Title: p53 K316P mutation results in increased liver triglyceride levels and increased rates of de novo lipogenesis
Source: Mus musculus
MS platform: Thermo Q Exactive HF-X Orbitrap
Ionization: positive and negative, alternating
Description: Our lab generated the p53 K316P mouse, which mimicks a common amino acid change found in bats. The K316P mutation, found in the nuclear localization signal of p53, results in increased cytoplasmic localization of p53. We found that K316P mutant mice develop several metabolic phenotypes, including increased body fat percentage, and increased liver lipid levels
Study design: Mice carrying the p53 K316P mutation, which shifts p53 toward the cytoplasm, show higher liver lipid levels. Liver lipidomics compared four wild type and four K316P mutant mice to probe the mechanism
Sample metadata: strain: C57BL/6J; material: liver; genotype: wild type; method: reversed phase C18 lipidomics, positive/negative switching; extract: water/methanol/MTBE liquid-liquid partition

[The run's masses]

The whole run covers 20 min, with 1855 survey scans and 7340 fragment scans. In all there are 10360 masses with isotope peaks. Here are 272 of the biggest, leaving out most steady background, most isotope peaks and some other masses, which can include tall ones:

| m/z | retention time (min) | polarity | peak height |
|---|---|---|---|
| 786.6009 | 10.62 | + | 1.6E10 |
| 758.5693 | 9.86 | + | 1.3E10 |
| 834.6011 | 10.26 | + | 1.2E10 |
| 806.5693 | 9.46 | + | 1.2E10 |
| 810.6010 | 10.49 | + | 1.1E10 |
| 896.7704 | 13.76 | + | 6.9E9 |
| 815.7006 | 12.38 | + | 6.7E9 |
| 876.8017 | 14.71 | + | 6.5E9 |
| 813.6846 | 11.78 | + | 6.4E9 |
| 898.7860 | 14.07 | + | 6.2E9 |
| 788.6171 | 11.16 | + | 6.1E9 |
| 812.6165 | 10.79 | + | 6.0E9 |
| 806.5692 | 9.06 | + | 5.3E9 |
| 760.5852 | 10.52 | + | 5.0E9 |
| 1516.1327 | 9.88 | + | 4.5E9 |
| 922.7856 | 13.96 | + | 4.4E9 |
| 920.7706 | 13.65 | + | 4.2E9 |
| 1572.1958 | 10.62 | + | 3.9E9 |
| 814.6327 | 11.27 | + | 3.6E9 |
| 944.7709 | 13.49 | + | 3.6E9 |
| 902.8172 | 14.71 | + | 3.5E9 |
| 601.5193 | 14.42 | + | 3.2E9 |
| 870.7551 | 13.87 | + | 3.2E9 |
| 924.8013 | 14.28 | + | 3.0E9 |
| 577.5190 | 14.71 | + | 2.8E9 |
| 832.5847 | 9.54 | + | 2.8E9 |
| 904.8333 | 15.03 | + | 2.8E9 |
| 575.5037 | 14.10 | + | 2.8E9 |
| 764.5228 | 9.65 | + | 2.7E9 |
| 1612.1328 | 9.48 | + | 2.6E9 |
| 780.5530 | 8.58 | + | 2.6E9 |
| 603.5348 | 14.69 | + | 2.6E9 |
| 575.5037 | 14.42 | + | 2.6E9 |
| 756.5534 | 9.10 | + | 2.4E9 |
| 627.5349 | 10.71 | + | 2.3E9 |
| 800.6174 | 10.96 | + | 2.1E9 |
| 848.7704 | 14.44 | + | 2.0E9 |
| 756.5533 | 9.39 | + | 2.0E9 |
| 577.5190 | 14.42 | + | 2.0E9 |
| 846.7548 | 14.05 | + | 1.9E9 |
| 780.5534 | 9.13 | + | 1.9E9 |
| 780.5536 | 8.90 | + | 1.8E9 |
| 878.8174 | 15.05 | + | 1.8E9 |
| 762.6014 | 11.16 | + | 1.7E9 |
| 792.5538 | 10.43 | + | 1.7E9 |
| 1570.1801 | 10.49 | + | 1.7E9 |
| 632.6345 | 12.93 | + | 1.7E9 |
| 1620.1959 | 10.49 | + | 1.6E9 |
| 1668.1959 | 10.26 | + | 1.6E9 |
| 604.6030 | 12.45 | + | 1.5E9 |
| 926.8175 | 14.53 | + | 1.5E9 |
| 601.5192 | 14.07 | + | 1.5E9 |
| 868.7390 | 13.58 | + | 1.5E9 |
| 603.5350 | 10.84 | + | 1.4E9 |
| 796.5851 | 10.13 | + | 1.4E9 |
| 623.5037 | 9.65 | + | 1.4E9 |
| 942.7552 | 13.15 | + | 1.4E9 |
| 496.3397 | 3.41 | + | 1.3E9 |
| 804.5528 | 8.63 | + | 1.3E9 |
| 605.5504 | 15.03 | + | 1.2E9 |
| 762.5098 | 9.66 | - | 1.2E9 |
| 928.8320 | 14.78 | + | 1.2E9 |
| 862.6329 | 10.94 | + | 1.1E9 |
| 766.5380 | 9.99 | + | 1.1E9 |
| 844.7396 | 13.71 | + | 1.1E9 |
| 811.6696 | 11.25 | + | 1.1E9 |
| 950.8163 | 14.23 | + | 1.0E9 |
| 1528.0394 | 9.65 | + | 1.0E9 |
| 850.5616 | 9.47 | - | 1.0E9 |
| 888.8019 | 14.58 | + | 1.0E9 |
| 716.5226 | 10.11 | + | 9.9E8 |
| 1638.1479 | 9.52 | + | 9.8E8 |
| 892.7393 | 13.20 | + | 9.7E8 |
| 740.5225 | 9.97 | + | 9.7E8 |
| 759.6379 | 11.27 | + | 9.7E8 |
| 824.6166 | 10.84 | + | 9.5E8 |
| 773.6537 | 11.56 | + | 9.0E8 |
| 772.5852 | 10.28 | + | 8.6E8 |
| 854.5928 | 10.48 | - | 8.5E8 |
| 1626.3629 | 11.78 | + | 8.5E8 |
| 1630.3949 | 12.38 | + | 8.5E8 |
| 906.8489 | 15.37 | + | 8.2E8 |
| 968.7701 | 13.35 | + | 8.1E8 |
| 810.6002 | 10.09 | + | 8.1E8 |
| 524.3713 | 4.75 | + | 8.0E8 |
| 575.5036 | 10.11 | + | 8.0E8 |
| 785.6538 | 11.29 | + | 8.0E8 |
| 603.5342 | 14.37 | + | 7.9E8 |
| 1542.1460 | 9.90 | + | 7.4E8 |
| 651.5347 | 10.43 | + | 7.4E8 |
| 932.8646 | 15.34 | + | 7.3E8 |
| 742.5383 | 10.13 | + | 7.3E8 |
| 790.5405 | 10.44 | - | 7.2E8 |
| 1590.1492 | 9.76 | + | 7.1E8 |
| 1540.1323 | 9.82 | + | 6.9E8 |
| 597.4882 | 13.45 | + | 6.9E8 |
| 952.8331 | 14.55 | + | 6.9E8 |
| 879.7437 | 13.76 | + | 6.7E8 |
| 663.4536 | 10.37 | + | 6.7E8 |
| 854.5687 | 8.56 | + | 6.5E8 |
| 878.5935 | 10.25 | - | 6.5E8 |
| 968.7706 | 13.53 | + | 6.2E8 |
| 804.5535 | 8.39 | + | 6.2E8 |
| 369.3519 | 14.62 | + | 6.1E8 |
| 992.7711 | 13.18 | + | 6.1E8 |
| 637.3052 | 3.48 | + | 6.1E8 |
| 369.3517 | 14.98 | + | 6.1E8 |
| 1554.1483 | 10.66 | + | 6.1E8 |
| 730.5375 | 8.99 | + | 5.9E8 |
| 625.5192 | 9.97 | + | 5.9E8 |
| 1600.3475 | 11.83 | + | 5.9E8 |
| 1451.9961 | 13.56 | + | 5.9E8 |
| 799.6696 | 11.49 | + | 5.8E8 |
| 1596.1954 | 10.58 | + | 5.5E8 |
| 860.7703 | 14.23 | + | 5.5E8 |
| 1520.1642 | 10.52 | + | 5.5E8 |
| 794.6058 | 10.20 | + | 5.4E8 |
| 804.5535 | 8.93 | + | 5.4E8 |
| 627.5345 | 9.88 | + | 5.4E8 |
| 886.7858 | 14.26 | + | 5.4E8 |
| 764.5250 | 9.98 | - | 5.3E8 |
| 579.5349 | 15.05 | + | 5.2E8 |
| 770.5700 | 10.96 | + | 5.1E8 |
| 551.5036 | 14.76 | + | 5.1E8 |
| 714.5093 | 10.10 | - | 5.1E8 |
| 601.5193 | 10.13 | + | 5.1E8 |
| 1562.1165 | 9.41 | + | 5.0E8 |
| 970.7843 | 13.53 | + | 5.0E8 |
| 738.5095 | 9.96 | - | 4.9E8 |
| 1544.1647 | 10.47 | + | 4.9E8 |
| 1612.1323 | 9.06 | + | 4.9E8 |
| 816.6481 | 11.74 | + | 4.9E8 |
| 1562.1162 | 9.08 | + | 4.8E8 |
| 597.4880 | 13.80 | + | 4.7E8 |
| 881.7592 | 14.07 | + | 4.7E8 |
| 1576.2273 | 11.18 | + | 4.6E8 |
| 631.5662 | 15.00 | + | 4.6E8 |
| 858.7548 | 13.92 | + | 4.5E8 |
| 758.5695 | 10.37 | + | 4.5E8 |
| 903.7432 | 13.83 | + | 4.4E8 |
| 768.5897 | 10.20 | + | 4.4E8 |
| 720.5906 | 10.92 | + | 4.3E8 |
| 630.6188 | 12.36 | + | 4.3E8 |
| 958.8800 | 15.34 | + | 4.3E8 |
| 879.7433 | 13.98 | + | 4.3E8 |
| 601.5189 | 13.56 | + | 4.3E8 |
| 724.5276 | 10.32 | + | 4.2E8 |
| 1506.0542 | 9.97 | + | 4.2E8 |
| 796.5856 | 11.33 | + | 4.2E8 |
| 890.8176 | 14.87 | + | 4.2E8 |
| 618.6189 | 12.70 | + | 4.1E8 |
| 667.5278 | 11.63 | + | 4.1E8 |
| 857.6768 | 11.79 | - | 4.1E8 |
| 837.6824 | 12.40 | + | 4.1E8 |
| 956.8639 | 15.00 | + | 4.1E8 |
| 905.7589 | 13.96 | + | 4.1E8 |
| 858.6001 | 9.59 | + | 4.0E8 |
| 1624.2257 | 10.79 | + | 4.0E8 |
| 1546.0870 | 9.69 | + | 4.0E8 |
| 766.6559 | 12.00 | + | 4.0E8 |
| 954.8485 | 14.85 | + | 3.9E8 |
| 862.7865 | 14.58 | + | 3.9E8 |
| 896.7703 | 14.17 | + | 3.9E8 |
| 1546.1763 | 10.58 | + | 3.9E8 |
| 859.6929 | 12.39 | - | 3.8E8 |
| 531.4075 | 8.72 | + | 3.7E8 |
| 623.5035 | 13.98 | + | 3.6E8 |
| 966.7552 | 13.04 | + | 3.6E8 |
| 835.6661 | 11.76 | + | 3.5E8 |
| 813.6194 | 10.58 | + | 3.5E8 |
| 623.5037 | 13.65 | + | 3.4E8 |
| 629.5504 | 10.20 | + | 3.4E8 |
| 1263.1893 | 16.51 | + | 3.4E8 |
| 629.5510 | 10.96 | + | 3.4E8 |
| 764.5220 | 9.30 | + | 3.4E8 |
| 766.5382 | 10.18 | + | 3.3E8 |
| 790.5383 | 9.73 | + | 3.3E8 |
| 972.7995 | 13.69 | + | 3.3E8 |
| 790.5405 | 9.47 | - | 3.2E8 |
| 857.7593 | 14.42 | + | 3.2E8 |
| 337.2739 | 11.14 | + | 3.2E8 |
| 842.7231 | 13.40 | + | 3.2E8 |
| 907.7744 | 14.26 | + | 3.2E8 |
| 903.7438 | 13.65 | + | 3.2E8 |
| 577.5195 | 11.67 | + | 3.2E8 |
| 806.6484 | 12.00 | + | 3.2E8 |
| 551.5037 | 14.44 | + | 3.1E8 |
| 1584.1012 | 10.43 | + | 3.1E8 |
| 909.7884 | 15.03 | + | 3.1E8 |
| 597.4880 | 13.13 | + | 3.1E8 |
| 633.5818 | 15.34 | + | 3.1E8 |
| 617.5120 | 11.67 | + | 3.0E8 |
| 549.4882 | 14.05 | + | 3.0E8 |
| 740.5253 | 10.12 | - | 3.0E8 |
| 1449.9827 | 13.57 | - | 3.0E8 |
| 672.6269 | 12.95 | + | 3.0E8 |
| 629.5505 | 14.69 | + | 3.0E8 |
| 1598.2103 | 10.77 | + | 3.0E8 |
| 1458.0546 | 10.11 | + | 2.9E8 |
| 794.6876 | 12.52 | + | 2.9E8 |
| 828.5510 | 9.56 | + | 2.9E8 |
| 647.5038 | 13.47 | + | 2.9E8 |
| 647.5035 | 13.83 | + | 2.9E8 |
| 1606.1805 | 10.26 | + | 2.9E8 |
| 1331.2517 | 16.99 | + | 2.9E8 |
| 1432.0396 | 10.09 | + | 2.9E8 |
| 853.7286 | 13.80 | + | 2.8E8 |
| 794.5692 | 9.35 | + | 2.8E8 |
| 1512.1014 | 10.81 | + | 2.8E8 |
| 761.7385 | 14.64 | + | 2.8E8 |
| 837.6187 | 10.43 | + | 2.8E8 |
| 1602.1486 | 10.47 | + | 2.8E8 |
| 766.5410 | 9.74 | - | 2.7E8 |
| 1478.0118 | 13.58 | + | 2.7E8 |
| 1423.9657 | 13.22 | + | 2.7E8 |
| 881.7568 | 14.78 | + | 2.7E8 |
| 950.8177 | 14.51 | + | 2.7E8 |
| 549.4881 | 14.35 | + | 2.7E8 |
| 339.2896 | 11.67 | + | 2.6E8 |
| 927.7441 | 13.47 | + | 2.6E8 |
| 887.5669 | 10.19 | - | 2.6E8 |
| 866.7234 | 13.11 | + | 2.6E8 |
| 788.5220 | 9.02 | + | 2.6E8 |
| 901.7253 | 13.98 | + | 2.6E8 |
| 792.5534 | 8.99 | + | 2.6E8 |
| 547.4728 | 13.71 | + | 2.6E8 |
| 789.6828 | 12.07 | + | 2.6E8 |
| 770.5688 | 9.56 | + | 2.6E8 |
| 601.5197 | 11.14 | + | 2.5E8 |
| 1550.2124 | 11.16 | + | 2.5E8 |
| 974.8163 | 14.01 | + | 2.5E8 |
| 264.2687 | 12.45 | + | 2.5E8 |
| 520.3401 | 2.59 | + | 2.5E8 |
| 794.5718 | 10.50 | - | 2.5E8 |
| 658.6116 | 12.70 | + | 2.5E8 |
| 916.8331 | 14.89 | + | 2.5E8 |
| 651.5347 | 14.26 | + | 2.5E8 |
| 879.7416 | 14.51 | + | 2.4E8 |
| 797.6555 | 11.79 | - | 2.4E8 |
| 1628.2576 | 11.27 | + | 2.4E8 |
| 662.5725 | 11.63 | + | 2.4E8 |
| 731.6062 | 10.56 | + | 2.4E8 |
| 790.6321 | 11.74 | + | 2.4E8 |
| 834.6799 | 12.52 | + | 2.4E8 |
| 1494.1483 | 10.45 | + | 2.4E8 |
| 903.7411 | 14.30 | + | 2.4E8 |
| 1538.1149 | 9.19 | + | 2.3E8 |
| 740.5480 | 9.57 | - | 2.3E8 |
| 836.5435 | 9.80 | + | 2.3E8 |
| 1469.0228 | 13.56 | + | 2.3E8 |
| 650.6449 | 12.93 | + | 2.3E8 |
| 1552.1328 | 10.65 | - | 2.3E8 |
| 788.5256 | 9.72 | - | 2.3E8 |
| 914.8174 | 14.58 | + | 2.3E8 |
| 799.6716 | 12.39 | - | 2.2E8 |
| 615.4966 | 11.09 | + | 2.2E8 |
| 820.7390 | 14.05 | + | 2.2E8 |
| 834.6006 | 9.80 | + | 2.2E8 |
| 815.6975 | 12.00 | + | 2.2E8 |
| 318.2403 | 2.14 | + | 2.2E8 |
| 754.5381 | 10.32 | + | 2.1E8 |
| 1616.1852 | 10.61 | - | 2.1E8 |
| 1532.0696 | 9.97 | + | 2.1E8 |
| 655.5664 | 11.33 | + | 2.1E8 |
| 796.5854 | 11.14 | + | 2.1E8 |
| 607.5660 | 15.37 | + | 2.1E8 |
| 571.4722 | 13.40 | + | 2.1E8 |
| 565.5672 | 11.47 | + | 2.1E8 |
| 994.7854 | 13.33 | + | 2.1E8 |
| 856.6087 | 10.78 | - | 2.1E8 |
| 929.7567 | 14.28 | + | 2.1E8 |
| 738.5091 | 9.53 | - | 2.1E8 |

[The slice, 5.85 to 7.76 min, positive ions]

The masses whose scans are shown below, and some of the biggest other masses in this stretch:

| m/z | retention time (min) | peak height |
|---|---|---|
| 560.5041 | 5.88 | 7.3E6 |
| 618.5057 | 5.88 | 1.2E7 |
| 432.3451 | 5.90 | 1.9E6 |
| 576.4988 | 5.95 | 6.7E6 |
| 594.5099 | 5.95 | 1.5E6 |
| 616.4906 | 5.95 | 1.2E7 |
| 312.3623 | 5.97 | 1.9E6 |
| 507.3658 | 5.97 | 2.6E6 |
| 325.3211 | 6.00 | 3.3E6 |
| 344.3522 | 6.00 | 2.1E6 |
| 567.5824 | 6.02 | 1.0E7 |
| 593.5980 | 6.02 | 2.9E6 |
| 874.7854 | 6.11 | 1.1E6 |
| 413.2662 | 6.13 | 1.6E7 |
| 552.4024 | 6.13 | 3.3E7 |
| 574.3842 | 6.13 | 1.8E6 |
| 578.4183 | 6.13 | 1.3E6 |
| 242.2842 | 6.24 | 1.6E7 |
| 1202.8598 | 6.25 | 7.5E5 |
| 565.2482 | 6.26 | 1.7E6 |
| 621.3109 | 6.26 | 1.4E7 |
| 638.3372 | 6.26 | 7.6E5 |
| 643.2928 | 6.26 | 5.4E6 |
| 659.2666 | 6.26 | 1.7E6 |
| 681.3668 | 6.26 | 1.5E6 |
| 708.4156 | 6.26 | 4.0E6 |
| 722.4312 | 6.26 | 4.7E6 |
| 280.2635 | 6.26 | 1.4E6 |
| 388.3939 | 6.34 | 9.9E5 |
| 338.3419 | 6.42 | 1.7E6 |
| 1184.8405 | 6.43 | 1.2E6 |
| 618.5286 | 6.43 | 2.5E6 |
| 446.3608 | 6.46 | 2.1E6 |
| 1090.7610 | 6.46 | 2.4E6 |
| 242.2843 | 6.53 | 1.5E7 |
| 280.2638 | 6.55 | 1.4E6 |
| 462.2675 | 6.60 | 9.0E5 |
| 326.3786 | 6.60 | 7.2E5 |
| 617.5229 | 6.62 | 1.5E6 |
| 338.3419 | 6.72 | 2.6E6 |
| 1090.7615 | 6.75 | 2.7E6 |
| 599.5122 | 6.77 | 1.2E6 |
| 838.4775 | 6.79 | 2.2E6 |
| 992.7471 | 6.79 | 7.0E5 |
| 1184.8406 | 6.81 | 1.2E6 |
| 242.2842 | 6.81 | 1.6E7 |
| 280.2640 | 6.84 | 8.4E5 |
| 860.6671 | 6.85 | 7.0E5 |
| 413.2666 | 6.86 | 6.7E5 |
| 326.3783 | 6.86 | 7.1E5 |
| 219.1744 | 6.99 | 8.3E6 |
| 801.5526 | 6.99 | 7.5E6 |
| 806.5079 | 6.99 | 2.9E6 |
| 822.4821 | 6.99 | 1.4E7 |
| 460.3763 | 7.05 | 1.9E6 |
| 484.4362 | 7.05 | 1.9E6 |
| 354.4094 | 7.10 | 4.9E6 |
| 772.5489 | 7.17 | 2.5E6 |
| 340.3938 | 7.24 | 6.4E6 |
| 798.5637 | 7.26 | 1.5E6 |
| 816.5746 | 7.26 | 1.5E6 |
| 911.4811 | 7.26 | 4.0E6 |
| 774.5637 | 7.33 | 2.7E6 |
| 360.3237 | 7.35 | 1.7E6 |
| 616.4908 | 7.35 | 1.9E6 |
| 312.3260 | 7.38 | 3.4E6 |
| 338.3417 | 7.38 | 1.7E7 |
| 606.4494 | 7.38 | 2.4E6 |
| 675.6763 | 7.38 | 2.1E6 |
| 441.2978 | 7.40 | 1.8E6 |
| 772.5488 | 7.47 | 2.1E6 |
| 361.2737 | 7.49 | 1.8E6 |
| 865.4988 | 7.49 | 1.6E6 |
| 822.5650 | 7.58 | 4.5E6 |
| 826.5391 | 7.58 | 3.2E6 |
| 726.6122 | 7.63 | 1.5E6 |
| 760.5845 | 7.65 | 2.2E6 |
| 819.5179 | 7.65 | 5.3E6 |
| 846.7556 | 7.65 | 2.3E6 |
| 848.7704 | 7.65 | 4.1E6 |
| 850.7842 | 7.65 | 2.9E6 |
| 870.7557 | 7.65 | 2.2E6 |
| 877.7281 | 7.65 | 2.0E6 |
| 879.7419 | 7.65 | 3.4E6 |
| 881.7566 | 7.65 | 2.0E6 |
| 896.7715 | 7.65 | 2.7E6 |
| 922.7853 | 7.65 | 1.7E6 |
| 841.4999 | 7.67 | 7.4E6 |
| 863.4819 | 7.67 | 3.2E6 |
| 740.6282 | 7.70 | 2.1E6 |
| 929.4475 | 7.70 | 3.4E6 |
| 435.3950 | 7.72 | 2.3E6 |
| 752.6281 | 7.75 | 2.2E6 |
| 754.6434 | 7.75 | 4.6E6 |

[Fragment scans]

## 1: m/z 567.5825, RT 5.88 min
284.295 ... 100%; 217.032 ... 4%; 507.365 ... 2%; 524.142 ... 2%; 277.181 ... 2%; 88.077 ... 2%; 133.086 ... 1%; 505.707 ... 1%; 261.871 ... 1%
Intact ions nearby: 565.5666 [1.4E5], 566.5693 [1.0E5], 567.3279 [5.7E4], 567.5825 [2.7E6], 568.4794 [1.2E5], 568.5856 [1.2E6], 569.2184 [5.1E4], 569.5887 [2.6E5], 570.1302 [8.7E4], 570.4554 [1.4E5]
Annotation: Composition C36H75N2O2+; not identified further. Estimated probability 0.98.
Peak assignments: 284.295 = C18H38NO+

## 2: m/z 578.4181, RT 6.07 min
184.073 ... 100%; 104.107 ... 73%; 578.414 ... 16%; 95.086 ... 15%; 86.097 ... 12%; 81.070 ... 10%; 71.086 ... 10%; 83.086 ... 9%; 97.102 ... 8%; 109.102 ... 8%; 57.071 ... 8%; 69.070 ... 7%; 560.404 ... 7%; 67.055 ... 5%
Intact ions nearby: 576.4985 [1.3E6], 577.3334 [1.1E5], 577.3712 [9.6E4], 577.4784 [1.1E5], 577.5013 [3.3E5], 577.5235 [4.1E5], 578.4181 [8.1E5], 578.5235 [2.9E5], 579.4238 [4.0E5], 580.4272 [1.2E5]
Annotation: Lipid: LPC 22:1 (C30H60NO7P, [M+H]+).
Peak assignments: 57.071 = C4H9+; 67.055 = C5H7+; 69.070 = C5H9+; 71.086 = C5H11+; 81.070 = C6H9+; 83.086 = C6H11+; 86.097 = C5H12N+; 95.086 = C7H11+; 97.102 = C7H13+; 104.107 = C5H14NO+; 109.102 = C8H13+; 184.073 = C5H15NO4P+; 578.414 = C30H61NO7P+ precursor

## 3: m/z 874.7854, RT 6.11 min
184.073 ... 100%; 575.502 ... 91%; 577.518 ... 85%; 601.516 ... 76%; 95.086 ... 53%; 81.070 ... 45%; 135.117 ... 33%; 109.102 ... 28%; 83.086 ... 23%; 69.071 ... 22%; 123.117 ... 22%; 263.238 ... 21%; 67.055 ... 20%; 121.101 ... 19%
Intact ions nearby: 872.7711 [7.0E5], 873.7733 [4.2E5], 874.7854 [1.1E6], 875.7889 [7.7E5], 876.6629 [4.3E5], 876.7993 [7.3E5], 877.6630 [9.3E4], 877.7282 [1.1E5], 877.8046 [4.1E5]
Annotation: Low-mass fragments fit 135.117 C10H15+, 123.117 C9H15+, 121.101 C9H13+, 109.102 C8H13+, 95.086 C7H11+, 83.086 C6H11+, 81.070 C6H9+, 69.071 C5H9+, 67.055 C5H7+.

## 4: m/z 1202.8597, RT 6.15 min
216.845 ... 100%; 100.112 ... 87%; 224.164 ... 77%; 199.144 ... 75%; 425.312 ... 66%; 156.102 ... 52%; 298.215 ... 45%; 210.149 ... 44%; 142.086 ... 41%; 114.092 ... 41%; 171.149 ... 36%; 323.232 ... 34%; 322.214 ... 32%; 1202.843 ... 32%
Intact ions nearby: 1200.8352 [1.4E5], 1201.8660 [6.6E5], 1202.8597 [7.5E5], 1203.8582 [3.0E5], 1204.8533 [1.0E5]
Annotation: Low-mass fragments fit 114.092 C6H12NO+, 100.112 C6H14N+.

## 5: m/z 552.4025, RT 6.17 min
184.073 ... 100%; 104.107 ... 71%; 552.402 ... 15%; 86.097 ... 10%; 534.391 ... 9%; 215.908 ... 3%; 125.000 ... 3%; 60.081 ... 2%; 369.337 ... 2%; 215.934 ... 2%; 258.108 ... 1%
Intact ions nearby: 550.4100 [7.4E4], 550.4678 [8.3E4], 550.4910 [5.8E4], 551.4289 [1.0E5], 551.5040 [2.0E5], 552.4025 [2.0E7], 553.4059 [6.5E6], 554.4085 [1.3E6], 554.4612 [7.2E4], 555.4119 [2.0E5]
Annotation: Lipid: LPC 20:0 (C28H58NO7P, [M+H]+). The spectrum gives chain length, not branching or attachment site.
Peak assignments: 86.097 = C5H12N+; 104.107 = C5H14NO+; 184.073 = C5H15NO4P+; 552.402 = C28H59NO7P+ precursor

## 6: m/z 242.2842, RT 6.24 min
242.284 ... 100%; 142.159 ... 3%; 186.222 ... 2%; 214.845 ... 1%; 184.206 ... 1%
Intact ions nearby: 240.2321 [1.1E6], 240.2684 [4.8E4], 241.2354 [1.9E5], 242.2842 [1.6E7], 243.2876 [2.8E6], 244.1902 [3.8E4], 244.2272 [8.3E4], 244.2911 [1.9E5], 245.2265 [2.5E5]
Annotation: [M]+ of C16H36N: Tetrabutylammonium, CCCC[N+](CCCC)(CCCC)CCCC, or an isomer much like it. Estimated probability 0.90. Class: Organonitrogen compounds.
Possible structures for C16H36N [M]+ (probability): 0.42 Tetrabutylammonium, CCCC[N+](CCCC)(CCCC)CCCC; 0.58 not listed
Peak assignments: 142.159 = C9H20N+; 184.206 = C12H26N+ (C4H10 lost); 186.222 = C12H28N+ (C4H8 lost); 242.284 = C16H36N+ precursor

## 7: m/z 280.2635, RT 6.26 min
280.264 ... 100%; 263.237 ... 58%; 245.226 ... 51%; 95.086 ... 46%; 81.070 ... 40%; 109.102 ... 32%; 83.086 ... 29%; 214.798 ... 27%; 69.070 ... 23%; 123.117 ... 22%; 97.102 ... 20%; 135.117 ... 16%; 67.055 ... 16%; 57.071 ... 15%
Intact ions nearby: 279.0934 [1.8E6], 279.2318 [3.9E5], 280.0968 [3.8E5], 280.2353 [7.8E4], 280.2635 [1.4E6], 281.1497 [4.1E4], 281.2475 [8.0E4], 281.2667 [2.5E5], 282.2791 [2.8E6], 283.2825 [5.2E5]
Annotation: Composition C18H34NO+; not identified further. Estimated probability 1.00. Class: Fatty Acyls.
Peak assignments: 57.071 = C4H9+; 67.055 = C5H7+; 69.070 = C5H9+; 81.070 = C6H9+; 83.086 = C6H11+; 95.086 = C7H11+; 97.102 = C7H13+; 109.102 = C8H13+; 123.117 = C9H15+; 135.117 = C10H15+; 245.226 = C18H29+ (H2O + NH3 lost); 263.237 = C18H31O+ (NH3 lost); 280.264 = C18H34NO+ precursor

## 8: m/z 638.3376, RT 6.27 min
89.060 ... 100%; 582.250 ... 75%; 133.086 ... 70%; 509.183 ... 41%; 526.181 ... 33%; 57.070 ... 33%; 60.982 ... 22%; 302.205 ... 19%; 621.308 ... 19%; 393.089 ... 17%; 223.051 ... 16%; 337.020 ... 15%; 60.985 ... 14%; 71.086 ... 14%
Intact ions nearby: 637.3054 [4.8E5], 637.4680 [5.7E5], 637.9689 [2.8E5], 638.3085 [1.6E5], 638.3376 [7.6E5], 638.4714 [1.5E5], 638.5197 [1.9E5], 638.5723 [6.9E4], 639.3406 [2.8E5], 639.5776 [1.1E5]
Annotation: Composition C33H54NO7P2+; not identified further. Another ion of the same compound would help confirm this. Estimated probability 0.94.
Peak assignments: 57.070 = C4H9+; 71.086 = C5H11+; 223.051 = C4H17O6P2+; 393.089 = C18H21NO5P2+•

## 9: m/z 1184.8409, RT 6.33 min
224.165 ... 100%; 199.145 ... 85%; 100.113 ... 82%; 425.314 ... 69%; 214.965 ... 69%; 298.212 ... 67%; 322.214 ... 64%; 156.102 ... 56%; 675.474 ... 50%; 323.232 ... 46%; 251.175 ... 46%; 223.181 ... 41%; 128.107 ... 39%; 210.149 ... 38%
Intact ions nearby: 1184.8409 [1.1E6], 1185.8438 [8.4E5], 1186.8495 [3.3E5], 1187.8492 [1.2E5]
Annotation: Tentatively CC=CCC(C)C=C1C(=O)NC(CC)C(=O)N(C)CC(=O)N(C)C(CC(C)C)C(=O)NC(C(C)C)C(=O)N(C)C(CC(C)C)C(=O)NC(C)C(=O)NC(C)C(=O)N(C)C(CC(C)C)C(=O)N(C)C(CC(C)C)C(=O)N(C)C(C(C)C)C(=O)N1C or a related isomer (C62H109N11O11, [M+H]+). Estimated probability 0.52.
Possible structures (probability): 0.21 CC=CCC(C)C=C1C(=O)NC(CC)C(=O)N(C)CC(=O)N(C)C(CC(C)C)C(=O)NC(C(C)C)C(=O)N(C)C(CC(C)C)C(=O)NC(C)C(=O)NC(C)C(=O)N(C)C(CC(C)C)C(=O)N(C)C(CC(C)C)C(=O)N(C)C(C(C)C)C(=O)N1C as [M+H]+; 0.05 CC=CCC(C)C1CC(C)C2C(=O)N(C)C1C(=O)NC(CC)C(=O)N(C)CC(=O)N(C)C(CC(C)C)C(=O)NC(C(C)C)C(=O)N(C)C(CC(C)C)C(=O)NC(C)C(=O)NC(C)C(=O)N(C)C(CC(C)C)C(=O)N(C)C(CC(C)C)C(=O)N2C as [M+H]+; 0.03 Isocyclosporin A, CC=CCC(C)C1OC(=O)C(C(C)C)N(C)C(=O)C(CC(C)C)N(C)C(=O)C(CC(C)C)N(C)C(=O)C(C)NC(=O)C(C)NC(=O)C(CC(C)C)N(C)C(=O)C(C(C)C)NC(=O)C(CC(C)C)N(C)C(=O)CN(C)C(=O)C(CC)NC(=O)C1NC as [M+H-H2O]+; 0.71 not listed
Peak assignments: 100.113 = C6H14N+; 128.107 = C7H14NO+; 156.102 = C8H14NO2+; 199.145 = C10H19N2O2+; 210.149 = C12H20NO2+; 223.181 = C13H23N2O+; 224.165 = C13H22NO2+; 251.175 = C10H19N8+; 298.212 = C13H26N6O2+•; 322.214 = C17H28N3O3+; 323.232 = C14H27N8O+

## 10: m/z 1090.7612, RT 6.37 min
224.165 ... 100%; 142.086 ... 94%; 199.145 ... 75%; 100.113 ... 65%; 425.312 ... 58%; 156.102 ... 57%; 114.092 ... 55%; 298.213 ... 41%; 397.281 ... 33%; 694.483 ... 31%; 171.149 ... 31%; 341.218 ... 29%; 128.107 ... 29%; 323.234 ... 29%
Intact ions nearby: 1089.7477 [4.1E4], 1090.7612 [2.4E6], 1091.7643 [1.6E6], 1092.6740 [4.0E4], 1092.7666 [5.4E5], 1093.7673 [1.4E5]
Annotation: C55H100N11O11+; most likely C55H99N11O11 as [M+H]+. No structure assigned. Estimated probability 0.78.
Possible structures for C55H99N11O11 [M+H]+ (probability): 0.17 CCC1NC(=O)CN(C)C(=O)C(C(C)C)N(C)C(=O)C(CC(C)C)N(C)C(=O)C(CC(C)C)N(C)C(=O)C(C)NC(=O)C(C)NC(=O)C(CC(C)C)N(C)C(=O)C(C(C)C)NC(=O)C(CC(C)C)N(C)C(=O)CN(C)C1=O; 0.83 not listed
Peak assignments: 100.113 = C6H14N+; 114.092 = C6H12NO+; 128.107 = C7H14NO+; 142.086 = C7H12NO2+; 156.102 = C8H14NO2+; 171.149 = C9H19N2O+; 199.145 = C10H19N2O2+; 224.165 = C13H22NO2+; 298.213 = C15H28N3O3+; 323.234 = C18H31N2O3+

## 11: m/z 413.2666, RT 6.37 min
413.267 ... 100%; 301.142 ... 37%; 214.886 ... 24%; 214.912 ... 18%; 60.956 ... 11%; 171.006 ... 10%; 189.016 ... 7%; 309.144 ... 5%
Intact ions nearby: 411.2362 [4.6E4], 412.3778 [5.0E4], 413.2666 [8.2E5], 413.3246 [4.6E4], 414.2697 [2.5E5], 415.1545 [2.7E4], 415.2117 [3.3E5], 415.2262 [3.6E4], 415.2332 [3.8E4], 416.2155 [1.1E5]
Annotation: Tentatively Diisooctyl phthalate, CC(C)CCCCCOC(=O)c1ccccc1C(=O)OCCCCCC(C)C or a related isomer (C24H38O4, [M+Na]+).

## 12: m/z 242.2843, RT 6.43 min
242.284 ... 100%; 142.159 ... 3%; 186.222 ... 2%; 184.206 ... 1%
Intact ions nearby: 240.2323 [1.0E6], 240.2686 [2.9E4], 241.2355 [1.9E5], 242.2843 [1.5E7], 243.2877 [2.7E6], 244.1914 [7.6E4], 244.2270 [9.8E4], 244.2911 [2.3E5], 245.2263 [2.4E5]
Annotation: [M]+ of C16H36N; probably Tetrabutylammonium, CCCC[N+](CCCC)(CCCC)CCCC or a near isomer. Estimated probability 0.88.
Possible structures for C16H36N [M]+ (probability): 0.48 Tetrabutylammonium, CCCC[N+](CCCC)(CCCC)CCCC; 0.52 not listed
Peak assignments: 142.159 = C9H20N+; 184.206 = C12H26N+ (C4H10 lost); 186.222 = C12H28N+ (C4H8 lost); 242.284 = C16H36N+ precursor

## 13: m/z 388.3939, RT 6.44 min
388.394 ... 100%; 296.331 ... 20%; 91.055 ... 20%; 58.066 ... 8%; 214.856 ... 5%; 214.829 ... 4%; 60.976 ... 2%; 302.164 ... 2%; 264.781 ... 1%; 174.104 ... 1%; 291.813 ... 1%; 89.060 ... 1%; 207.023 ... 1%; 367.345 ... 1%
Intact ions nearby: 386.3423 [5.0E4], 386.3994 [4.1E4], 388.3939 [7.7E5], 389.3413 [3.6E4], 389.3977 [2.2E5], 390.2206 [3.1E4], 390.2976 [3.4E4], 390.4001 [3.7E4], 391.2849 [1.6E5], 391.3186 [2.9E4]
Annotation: Low-mass fragments fit 91.055 C7H7+, 58.066 C3H8N+. Often a marker: 91.055 (benzyl or tropylium); isomers are possible.

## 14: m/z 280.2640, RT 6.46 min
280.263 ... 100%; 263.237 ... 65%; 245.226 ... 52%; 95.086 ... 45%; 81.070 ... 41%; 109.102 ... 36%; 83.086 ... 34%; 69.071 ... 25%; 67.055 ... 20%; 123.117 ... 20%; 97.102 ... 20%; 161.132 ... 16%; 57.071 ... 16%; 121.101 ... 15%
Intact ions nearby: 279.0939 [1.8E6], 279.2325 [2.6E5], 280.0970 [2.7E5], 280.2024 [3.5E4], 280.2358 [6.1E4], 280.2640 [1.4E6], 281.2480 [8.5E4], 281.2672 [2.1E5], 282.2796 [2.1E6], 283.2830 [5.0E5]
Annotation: Composition C18H34NO+; not identified further. Estimated probability 1.00.
Peak assignments: 57.071 = C4H9+; 67.055 = C5H7+; 69.071 = C5H9+; 81.070 = C6H9+; 83.086 = C6H11+; 95.086 = C7H11+; 97.102 = C7H13+; 109.102 = C8H13+; 121.101 = C9H13+; 123.117 = C9H15+; 263.237 = C18H31O+ (NH3 lost); 280.263 = C18H34NO+ precursor

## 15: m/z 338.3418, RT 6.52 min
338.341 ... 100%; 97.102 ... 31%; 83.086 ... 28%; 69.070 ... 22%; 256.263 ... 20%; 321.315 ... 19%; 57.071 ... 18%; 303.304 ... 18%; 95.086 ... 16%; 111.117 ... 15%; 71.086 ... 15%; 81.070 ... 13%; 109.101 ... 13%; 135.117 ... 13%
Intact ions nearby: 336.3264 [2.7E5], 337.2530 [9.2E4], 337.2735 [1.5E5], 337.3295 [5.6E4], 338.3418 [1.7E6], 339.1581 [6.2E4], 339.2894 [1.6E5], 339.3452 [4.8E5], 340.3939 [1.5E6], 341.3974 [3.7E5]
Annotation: C22H44NO+; most likely C22H43NO as [M+H]+. No structure assigned. Estimated probability 0.76.
Peak assignments: 57.071 = C4H9+; 69.070 = C5H9+; 71.086 = C5H11+; 81.070 = C6H9+; 83.086 = C6H11+; 95.086 = C7H11+; 97.102 = C7H13+; 109.101 = C8H13+; 111.117 = C8H15+; 135.117 = C10H15+; 321.315 = C22H41O+ (NH3 lost); 338.341 = C22H44NO+ precursor

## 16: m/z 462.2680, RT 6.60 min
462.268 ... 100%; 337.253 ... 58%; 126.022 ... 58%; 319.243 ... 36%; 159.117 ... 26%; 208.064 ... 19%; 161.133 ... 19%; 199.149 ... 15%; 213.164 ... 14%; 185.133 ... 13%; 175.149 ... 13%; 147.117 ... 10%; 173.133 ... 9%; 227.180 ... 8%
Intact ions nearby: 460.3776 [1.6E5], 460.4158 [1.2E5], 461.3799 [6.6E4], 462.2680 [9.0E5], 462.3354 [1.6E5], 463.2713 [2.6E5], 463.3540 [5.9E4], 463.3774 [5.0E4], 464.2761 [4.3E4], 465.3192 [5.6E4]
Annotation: Best ion formula, uncertain: C26H40NO4S+. Estimated probability 0.64.
Peak assignments: 126.022 = C2H8NO3S+; 147.117 = C11H15+; 159.117 = C12H15+; 161.133 = C12H17+; 173.133 = C13H17+; 175.149 = C13H19+; 185.133 = C14H17+; 199.149 = C15H19+; 208.064 = C7H14NO4S+; 213.164 = C16H21+; 227.180 = C17H23+; 319.243 = C24H31+; 337.253 = C24H33O+; 462.268 = C26H40NO4S+ precursor

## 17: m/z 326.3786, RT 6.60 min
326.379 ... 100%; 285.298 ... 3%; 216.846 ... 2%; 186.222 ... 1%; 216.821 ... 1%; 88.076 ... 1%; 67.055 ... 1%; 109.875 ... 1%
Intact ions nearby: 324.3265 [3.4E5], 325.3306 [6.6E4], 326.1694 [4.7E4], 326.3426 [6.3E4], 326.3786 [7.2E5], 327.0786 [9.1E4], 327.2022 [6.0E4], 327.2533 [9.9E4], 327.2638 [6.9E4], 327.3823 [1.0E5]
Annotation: Best ion formula, uncertain: C22H48N+.

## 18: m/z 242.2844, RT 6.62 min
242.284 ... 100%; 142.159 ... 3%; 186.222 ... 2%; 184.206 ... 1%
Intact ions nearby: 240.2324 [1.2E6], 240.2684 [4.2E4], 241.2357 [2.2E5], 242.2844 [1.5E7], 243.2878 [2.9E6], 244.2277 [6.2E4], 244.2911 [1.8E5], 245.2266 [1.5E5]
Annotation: [M]+ of C16H36N; probably Tetrabutylammonium, CCCC[N+](CCCC)(CCCC)CCCC or a near isomer. Estimated probability 0.88. Class: Organonitrogen compounds.
Possible structures for C16H36N [M]+ (probability): 0.48 Tetrabutylammonium, CCCC[N+](CCCC)(CCCC)CCCC; 0.52 not listed
Peak assignments: 142.159 = C9H20N+; 184.206 = C12H26N+ (C4H10 lost); 186.222 = C12H28N+ (C4H8 lost); 242.284 = C16H36N+ precursor

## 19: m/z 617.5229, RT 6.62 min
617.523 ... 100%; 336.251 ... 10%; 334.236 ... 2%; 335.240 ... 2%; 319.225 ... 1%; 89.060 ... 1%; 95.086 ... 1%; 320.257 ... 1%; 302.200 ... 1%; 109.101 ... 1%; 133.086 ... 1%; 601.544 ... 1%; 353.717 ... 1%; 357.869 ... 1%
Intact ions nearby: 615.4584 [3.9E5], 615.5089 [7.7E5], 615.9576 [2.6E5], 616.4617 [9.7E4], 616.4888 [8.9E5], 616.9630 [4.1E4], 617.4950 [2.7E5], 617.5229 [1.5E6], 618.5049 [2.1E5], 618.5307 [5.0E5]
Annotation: Low-mass fragments fit 109.101 C8H13+, 95.086 C7H11+, 89.060 C4H9O2+.

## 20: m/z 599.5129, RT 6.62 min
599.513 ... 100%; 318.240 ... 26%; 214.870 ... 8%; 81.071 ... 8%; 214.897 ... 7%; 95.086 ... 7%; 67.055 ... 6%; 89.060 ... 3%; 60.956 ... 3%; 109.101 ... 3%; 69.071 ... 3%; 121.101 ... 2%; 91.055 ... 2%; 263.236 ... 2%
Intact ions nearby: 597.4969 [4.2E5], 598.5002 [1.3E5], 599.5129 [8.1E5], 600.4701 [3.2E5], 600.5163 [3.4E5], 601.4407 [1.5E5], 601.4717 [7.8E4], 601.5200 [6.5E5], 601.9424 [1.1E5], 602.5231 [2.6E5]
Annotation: Low-mass fragments fit 121.101 C9H13+, 109.101 C8H13+, 95.086 C7H11+, 91.055 C7H7+, 89.060 C4H9O2+, 81.071 C6H9+, 69.071 C5H9+, 67.055 C5H7+.

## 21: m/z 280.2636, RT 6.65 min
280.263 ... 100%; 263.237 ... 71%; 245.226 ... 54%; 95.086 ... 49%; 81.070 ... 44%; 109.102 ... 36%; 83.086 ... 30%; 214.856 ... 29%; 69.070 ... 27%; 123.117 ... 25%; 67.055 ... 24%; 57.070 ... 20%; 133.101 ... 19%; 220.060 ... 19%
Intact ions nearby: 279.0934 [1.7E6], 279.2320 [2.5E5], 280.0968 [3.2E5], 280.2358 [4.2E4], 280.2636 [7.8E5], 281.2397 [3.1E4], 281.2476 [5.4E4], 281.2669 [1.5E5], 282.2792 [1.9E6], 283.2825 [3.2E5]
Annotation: Composition C18H34NO+; not identified further. Estimated probability 1.00. Class: Fatty Acyls.
Peak assignments: 57.070 = C4H9+; 67.055 = C5H7+; 69.070 = C5H9+; 81.070 = C6H9+; 83.086 = C6H11+; 95.086 = C7H11+; 109.102 = C8H13+; 123.117 = C9H15+; 133.101 = C10H13+; 263.237 = C18H31O+ (NH3 lost); 280.263 = C18H34NO+ precursor

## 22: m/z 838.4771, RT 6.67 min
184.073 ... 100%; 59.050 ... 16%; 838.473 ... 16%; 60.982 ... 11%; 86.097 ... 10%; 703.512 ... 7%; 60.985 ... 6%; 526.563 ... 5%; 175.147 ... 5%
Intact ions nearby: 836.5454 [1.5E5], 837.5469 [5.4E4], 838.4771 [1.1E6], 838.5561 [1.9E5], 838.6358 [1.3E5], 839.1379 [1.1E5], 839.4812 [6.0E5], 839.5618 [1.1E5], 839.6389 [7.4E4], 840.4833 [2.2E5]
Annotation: Low-mass fragments fit 86.097 C5H12N+, 59.050 C3H7O+.

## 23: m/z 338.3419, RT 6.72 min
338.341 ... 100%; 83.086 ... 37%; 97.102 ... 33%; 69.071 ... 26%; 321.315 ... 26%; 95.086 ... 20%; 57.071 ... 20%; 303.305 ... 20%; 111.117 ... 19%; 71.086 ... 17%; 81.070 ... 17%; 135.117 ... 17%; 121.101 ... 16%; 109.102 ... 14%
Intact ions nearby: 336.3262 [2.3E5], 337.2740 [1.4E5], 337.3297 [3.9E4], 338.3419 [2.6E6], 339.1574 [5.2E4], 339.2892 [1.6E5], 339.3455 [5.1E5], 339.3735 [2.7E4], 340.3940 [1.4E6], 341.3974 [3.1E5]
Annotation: C22H44NO+; most likely C22H43NO as [M+H]+. No structure assigned. Estimated probability 0.96. Class: Fatty Acyls.
Peak assignments: 57.071 = C4H9+; 69.071 = C5H9+; 71.086 = C5H11+; 81.070 = C6H9+; 83.086 = C6H11+; 95.086 = C7H11+; 97.102 = C7H13+; 109.102 = C8H13+; 111.117 = C8H15+; 121.101 = C9H13+; 135.117 = C10H15+; 303.305 = C22H39+ (H2O + NH3 lost); 338.341 = C22H44NO+ precursor

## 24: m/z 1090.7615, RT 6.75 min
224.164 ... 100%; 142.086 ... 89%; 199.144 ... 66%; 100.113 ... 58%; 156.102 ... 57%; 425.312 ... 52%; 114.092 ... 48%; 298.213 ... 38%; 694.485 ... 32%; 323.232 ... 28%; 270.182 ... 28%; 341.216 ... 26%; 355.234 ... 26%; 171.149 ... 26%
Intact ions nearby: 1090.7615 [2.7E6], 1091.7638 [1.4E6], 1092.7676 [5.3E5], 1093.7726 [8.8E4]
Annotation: C55H100N11O11+; most likely C55H99N11O11 as [M+H]+. No structure assigned. Estimated probability 0.78.
Possible structures for C55H99N11O11 [M+H]+ (probability): 0.17 CCC1NC(=O)CN(C)C(=O)C(C(C)C)N(C)C(=O)C(CC(C)C)N(C)C(=O)C(CC(C)C)N(C)C(=O)C(C)NC(=O)C(C)NC(=O)C(CC(C)C)N(C)C(=O)C(C(C)C)NC(=O)C(CC(C)C)N(C)C(=O)CN(C)C1=O; 0.83 not listed
Peak assignments: 100.113 = C6H14N+; 114.092 = C6H12NO+; 142.086 = C7H12NO2+; 156.102 = C8H14NO2+; 171.149 = C9H19N2O+; 199.144 = C10H19N2O2+; 224.164 = C11H20N4O+•; 270.182 = C13H24N3O3+; 298.213 = C15H28N3O3+; 323.232 = C14H27N8O+

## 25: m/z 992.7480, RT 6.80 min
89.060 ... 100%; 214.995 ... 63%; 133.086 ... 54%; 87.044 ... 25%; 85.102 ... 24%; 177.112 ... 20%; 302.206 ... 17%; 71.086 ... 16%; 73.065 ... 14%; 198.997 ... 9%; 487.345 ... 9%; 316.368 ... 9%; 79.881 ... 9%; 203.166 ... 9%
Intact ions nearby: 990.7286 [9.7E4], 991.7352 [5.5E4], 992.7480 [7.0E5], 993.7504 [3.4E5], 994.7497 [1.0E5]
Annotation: C50H106NO17+; most likely C50H102O17 as [M+NH4]+. No structure assigned. Estimated probability 0.76.
Possible structures for C50H102O17 [M+NH4]+ (probability): 0.50 CCCCCCCCCCCCCCCCCCOCCOCCOCCOCCOCCOCCOCCOCCOCCOCCOCCOCCOCCOCCOCCOCCO; 0.08 CC(C)CCCCCCCCCCCCCCCOCCOCCOCCOCCOCCOCCOCCOCCOCCOCCOCCOCCOCCOCCOCCOCCO; 0.42 not listed
Peak assignments: 71.086 = C5H11+; 73.065 = C4H9O+; 85.102 = C6H13+; 87.044 = C4H7O2+; 89.060 = C4H9O2+; 133.086 = C6H13O3+; 177.112 = C8H17O4+; 203.166 = C11H23O3+; 487.345 = C30H47O5+

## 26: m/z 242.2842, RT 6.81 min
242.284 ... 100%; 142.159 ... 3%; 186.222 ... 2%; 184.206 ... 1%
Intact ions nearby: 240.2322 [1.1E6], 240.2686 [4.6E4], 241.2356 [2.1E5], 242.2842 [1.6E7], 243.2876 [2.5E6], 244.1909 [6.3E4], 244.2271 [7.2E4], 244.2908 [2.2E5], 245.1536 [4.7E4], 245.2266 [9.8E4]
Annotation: [M]+ of C16H36N; probably Tetrabutylammonium, CCCC[N+](CCCC)(CCCC)CCCC or a near isomer. Estimated probability 0.88. Class: Organonitrogen compounds.
Possible structures for C16H36N [M]+ (probability): 0.48 Tetrabutylammonium, CCCC[N+](CCCC)(CCCC)CCCC; 0.52 not listed
Peak assignments: 142.159 = C9H20N+; 184.206 = C12H26N+ (C4H10 lost); 186.222 = C12H28N+ (C4H8 lost); 242.284 = C16H36N+ precursor

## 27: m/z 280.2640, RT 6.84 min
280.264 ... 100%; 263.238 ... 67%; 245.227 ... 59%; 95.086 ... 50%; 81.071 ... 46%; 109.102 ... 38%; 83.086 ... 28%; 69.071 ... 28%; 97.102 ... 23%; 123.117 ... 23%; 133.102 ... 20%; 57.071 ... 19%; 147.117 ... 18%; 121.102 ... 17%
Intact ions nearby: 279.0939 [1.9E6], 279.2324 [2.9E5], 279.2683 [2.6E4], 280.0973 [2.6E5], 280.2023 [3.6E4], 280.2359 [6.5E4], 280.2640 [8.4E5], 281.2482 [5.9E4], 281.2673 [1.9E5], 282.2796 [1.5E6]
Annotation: Composition C18H34NO+; not identified further. Estimated probability 1.00. Class: Fatty Acyls.
Peak assignments: 57.071 = C4H9+; 69.071 = C5H9+; 81.071 = C6H9+; 83.086 = C6H11+; 95.086 = C7H11+; 97.102 = C7H13+; 109.102 = C8H13+; 121.102 = C9H13+; 123.117 = C9H15+; 133.102 = C10H13+; 147.117 = C11H15+; 245.227 = C18H29+ (H2O + NH3 lost); 263.238 = C18H31O+ (NH3 lost); 280.264 = C18H34NO+ precursor

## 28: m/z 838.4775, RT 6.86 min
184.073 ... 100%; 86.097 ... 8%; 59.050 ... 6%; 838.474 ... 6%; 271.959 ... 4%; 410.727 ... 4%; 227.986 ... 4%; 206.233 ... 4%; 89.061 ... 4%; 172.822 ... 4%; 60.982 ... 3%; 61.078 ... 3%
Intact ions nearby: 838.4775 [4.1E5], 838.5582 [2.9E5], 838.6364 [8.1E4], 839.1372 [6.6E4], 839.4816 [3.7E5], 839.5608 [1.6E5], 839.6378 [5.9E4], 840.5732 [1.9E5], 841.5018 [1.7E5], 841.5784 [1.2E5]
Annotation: Low-mass fragments fit 86.097 C5H12N+, 59.050 C3H7O+. The spectrum may be mixed.

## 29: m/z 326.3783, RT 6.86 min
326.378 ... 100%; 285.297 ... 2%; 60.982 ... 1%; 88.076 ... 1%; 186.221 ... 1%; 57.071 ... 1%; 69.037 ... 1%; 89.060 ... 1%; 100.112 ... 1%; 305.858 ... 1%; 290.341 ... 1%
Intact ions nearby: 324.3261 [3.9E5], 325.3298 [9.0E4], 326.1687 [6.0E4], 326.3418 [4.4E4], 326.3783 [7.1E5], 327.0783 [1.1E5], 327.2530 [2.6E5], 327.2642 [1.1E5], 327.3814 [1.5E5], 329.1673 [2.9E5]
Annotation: Best ion formula, uncertain: C22H48N+.

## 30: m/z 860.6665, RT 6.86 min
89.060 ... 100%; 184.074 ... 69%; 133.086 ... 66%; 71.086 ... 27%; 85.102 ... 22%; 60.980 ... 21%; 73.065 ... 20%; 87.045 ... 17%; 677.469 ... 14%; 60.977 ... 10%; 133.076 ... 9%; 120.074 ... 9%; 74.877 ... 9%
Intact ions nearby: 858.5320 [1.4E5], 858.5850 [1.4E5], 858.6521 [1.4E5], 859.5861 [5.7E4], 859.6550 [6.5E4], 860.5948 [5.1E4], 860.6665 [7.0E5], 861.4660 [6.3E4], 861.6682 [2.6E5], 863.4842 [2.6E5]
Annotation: Low-mass fragments fit 133.076 C8H9N2+, 89.060 C4H9O2+, 87.045 C4H7O2+, 85.102 C6H13+, 73.065 C4H9O+, 71.086 C5H11+. Often a marker: 89.060 (polyethylene glycol unit); isomers are possible.

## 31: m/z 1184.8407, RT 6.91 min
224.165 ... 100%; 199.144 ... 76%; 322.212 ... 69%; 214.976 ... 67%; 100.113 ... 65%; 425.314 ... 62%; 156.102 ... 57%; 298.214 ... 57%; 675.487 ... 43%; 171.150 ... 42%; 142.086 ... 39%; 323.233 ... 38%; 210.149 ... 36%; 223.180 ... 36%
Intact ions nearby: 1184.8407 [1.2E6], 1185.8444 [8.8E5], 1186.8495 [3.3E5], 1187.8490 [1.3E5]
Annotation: Tentatively CC=CCC(C)C=C1C(=O)NC(CC)C(=O)N(C)CC(=O)N(C)C(CC(C)C)C(=O)NC(C(C)C)C(=O)N(C)C(CC(C)C)C(=O)NC(C)C(=O)NC(C)C(=O)N(C)C(CC(C)C)C(=O)N(C)C(CC(C)C)C(=O)N(C)C(C(C)C)C(=O)N1C or a related isomer (C62H109N11O11, [M+H]+). Estimated probability 0.52.
Possible structures (probability): 0.21 CC=CCC(C)C=C1C(=O)NC(CC)C(=O)N(C)CC(=O)N(C)C(CC(C)C)C(=O)NC(C(C)C)C(=O)N(C)C(CC(C)C)C(=O)NC(C)C(=O)NC(C)C(=O)N(C)C(CC(C)C)C(=O)N(C)C(CC(C)C)C(=O)N(C)C(C(C)C)C(=O)N1C as [M+H]+; 0.05 CC=CCC(C)C1CC(C)C2C(=O)N(C)C1C(=O)NC(CC)C(=O)N(C)CC(=O)N(C)C(CC(C)C)C(=O)NC(C(C)C)C(=O)N(C)C(CC(C)C)C(=O)NC(C)C(=O)NC(C)C(=O)N(C)C(CC(C)C)C(=O)N(C)C(CC(C)C)C(=O)N2C as [M+H]+; 0.03 Isocyclosporin A, CC=CCC(C)C1OC(=O)C(C(C)C)N(C)C(=O)C(CC(C)C)N(C)C(=O)C(CC(C)C)N(C)C(=O)C(C)NC(=O)C(C)NC(=O)C(CC(C)C)N(C)C(=O)C(C(C)C)NC(=O)C(CC(C)C)N(C)C(=O)CN(C)C(=O)C(CC)NC(=O)C1NC as [M+H-H2O]+; 0.71 not listed
Peak assignments: 100.113 = C6H14N+; 142.086 = C7H12NO2+; 156.102 = C8H14NO2+; 171.150 = C9H19N2O+; 199.144 = C10H19N2O2+; 210.149 = C12H20NO2+; 223.180 = C11H21N5+•; 224.165 = C13H22NO2+; 298.214 = C15H28N3O3+; 322.212 = C13H24N9O+

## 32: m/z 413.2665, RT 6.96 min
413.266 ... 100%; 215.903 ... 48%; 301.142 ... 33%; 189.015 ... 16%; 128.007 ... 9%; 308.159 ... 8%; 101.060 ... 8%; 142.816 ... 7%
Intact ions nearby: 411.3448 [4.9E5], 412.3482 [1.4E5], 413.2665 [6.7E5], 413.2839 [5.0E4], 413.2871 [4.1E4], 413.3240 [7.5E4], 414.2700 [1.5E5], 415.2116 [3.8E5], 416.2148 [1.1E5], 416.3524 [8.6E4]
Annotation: Best ion formula, uncertain: C24H38NaO4+.

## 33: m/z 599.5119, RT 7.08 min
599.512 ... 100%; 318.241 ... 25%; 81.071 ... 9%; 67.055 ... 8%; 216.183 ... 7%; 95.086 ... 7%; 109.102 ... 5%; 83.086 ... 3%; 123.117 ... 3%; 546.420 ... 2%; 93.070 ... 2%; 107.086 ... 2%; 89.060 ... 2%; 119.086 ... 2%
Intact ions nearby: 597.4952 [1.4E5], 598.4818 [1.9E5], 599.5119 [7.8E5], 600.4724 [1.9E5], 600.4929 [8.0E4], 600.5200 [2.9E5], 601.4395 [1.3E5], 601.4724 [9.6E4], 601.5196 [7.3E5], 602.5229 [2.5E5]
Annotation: Low-mass fragments fit 123.117 C9H15+, 119.086 C9H11+, 109.102 C8H13+, 107.086 C8H11+, 95.086 C7H11+, 93.070 C7H9+, 89.060 C4H9O2+, 83.086 C6H11+, 81.071 C6H9+, 67.055 C5H7+.

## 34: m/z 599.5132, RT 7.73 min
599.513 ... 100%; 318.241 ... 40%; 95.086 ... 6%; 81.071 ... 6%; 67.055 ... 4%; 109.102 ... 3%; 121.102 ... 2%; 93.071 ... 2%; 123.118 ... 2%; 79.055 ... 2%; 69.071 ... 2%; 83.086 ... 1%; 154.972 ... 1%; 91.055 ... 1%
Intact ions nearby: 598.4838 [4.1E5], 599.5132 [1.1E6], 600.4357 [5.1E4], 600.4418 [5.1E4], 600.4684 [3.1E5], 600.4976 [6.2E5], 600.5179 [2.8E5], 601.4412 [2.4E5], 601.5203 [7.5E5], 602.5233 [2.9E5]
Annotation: Low-mass fragments fit 121.102 C9H13+, 109.102 C8H13+, 95.086 C7H11+, 93.071 C7H9+, 81.071 C6H9+, 67.055 C5H7+.

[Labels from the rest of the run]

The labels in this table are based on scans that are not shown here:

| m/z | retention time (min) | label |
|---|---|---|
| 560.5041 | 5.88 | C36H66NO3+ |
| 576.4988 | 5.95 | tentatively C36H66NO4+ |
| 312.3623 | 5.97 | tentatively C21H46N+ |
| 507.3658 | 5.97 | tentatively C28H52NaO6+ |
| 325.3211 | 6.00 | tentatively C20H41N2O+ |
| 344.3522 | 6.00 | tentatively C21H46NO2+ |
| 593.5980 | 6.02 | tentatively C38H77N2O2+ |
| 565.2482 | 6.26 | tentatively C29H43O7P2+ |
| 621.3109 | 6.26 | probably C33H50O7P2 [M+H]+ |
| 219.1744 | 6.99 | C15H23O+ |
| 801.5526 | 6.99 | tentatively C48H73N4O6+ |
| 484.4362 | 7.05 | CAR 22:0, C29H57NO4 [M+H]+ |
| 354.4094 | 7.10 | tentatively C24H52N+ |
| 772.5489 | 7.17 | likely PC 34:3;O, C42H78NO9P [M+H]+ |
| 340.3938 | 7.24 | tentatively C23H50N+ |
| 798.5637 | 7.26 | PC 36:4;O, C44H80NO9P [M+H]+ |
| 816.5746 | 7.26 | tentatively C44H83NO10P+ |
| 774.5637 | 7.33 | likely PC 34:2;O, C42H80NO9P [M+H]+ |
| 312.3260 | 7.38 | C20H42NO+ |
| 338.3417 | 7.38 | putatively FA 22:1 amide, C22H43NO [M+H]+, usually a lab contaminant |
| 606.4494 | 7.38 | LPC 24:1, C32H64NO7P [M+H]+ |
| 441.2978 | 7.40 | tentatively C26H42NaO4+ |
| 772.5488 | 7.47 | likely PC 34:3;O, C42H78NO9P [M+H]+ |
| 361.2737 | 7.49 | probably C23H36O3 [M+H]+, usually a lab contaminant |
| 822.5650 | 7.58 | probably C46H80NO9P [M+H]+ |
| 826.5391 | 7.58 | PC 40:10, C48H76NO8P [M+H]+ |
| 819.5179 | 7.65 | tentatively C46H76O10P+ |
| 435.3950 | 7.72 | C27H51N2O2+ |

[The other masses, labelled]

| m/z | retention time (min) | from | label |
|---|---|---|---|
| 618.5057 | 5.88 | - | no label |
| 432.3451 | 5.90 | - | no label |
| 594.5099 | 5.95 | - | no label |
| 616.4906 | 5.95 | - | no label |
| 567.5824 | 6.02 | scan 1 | C36H75N2O2+ |
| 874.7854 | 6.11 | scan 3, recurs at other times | no label (perhaps background, or a peak's tail) |
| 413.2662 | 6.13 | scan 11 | tentatively Diisooctyl phthalate or an isomer, C24H38O4 [M+Na]+, usually a lab contaminant |
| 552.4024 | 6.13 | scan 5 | LPC 20:0, C28H58NO7P [M+H]+ |
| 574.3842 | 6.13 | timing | probably [M+Na]+ of the molecule that gives 552.4024 (LPC 20:0) |
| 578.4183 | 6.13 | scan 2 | LPC 22:1, C30H60NO7P [M+H]+ |
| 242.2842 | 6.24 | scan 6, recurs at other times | Tetrabutylammonium or an isomer, C16H36N [M]+, usually a lab contaminant (perhaps background, or a peak's tail) |
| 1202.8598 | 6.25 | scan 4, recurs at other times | no label (perhaps background, or a peak's tail) |
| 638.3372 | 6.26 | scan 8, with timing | probably [M+NH4]+ of the molecule that gives 621.3109 (C33H50O7P2) |
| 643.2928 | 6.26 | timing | probably [M+Na]+ of the molecule that gives 621.3109 (C33H50O7P2) |
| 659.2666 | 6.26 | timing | probably [M+K]+ of the molecule that gives 621.3109 (C33H50O7P2) |
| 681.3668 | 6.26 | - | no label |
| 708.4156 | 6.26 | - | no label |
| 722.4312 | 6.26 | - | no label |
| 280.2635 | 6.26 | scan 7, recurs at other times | C18H34NO+ (perhaps background, or a peak's tail) |
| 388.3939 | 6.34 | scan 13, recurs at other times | no label (perhaps background, or a peak's tail) |
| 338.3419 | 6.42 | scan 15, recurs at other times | probably C22H43NO [M+H]+ (perhaps background, or a peak's tail) |
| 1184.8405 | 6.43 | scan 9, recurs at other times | tentatively CC=CCC(C)C=C1C(=O)NC(CC)C(=O)N(C)CC(=O)N(C)C(CC(C)C)C(=O)NC(C(C)C)C(=O)N(C)C(CC(C)C)C(=O)NC(C)C(=O)NC(C)C(=O)N(C)C(CC(C)C)C(=O)N(C)C(CC(C)C)C(=O)N(C)C(C(C)C)C(=O)N1C or an isomer, C62H109N11O11 [M+H]+ (perhaps background, or a peak's tail) |
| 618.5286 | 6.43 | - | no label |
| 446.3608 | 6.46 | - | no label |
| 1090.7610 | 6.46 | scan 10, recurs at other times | probably C55H99N11O11 [M+H]+ (perhaps background, or a peak's tail) |
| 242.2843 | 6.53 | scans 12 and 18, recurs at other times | likely Tetrabutylammonium or an isomer, C16H36N [M]+, usually a lab contaminant (perhaps background, or a peak's tail) |
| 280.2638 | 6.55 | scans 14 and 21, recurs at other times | C18H34NO+ (perhaps background, or a peak's tail) |
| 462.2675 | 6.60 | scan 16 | tentatively C26H40NO4S+ |
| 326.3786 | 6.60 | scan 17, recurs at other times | tentatively C22H48N+ (perhaps background, or a peak's tail) |
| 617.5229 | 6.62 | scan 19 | no label |
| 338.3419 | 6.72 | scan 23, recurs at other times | probably C22H43NO [M+H]+ (perhaps background, or a peak's tail) |
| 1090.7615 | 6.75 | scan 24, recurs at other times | probably C55H99N11O11 [M+H]+ (perhaps background, or a peak's tail) |
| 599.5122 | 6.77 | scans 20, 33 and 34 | no label |
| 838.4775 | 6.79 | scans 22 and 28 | no label |
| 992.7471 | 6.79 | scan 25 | probably C50H102O17 [M+NH4]+ |
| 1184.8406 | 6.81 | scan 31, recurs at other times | tentatively CC=CCC(C)C=C1C(=O)NC(CC)C(=O)N(C)CC(=O)N(C)C(CC(C)C)C(=O)NC(C(C)C)C(=O)N(C)C(CC(C)C)C(=O)NC(C)C(=O)NC(C)C(=O)N(C)C(CC(C)C)C(=O)N(C)C(CC(C)C)C(=O)N(C)C(C(C)C)C(=O)N1C or an isomer, C62H109N11O11 [M+H]+ (perhaps background, or a peak's tail) |
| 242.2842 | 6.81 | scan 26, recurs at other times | likely Tetrabutylammonium or an isomer, C16H36N [M]+, usually a lab contaminant (perhaps background, or a peak's tail) |
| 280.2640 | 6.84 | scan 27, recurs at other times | C18H34NO+ (perhaps background, or a peak's tail) |
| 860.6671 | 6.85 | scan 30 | no label |
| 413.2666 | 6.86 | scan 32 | tentatively C24H38NaO4+ |
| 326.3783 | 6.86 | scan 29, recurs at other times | tentatively C22H48N+ (perhaps background, or a peak's tail) |
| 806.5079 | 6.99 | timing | probably [M+Na]+ of the molecule that gives 801.5526 (tentatively C48H69N3O6) |
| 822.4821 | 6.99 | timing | probably [M+K]+ of the molecule that gives 801.5526 (tentatively C48H69N3O6) |
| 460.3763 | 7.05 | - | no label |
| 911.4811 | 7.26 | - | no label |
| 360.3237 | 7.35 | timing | probably [M+Na]+ of the molecule that gives 338.3417 (putatively FA 22:1 amide), usually a lab contaminant |
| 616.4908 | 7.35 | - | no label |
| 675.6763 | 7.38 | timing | probably [2M+H]+ of the molecule that gives 338.3417 (putatively FA 22:1 amide), usually a lab contaminant |
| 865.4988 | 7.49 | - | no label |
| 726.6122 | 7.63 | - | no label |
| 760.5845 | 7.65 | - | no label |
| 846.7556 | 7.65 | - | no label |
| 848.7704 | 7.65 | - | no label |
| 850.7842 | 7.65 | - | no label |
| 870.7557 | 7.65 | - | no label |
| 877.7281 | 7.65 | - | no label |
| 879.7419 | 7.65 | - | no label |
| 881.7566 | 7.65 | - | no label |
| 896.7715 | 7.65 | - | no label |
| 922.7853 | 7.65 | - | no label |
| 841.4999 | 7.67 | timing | probably [M+Na]+ of the molecule that gives 819.5179 (tentatively C46H75O10P) |
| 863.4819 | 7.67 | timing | probably [M+2Na-H]+ of the molecule that gives 819.5179 (tentatively C46H75O10P) |
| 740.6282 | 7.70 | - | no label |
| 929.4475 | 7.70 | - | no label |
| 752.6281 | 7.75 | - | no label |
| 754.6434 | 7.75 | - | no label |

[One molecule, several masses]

- At 6.13 min, 2 masses probably come from one molecule, LPC 20:0 (C28H58NO7P): 552.4024 [M+H]+ and 574.3842 [M+Na]+.
- At 6.26 min, 4 masses probably come from one molecule, C33H50O7P2: 621.3109 [M+H]+, 643.2928 [M+Na]+, 638.3372 [M+NH4]+ and 659.2666 [M+K]+.
- At 6.99 min, 3 masses probably come from one molecule, C48H69N3O6: 801.5526 [M+NH4]+, 806.5079 [M+Na]+ and 822.4821 [M+K]+.
- At 7.38 min, 3 masses probably come from one molecule, putatively FA 22:1 amide (C22H43NO), usually a lab contaminant: 338.3417 [M+H]+, 360.3237 [M+Na]+ and 675.6763 [2M+H]+.
- At 7.65 min, 3 masses probably come from one molecule, C46H75O10P: 819.5179 [M+H]+, 841.4999 [M+Na]+ and 863.4819 [M+2Na-H]+.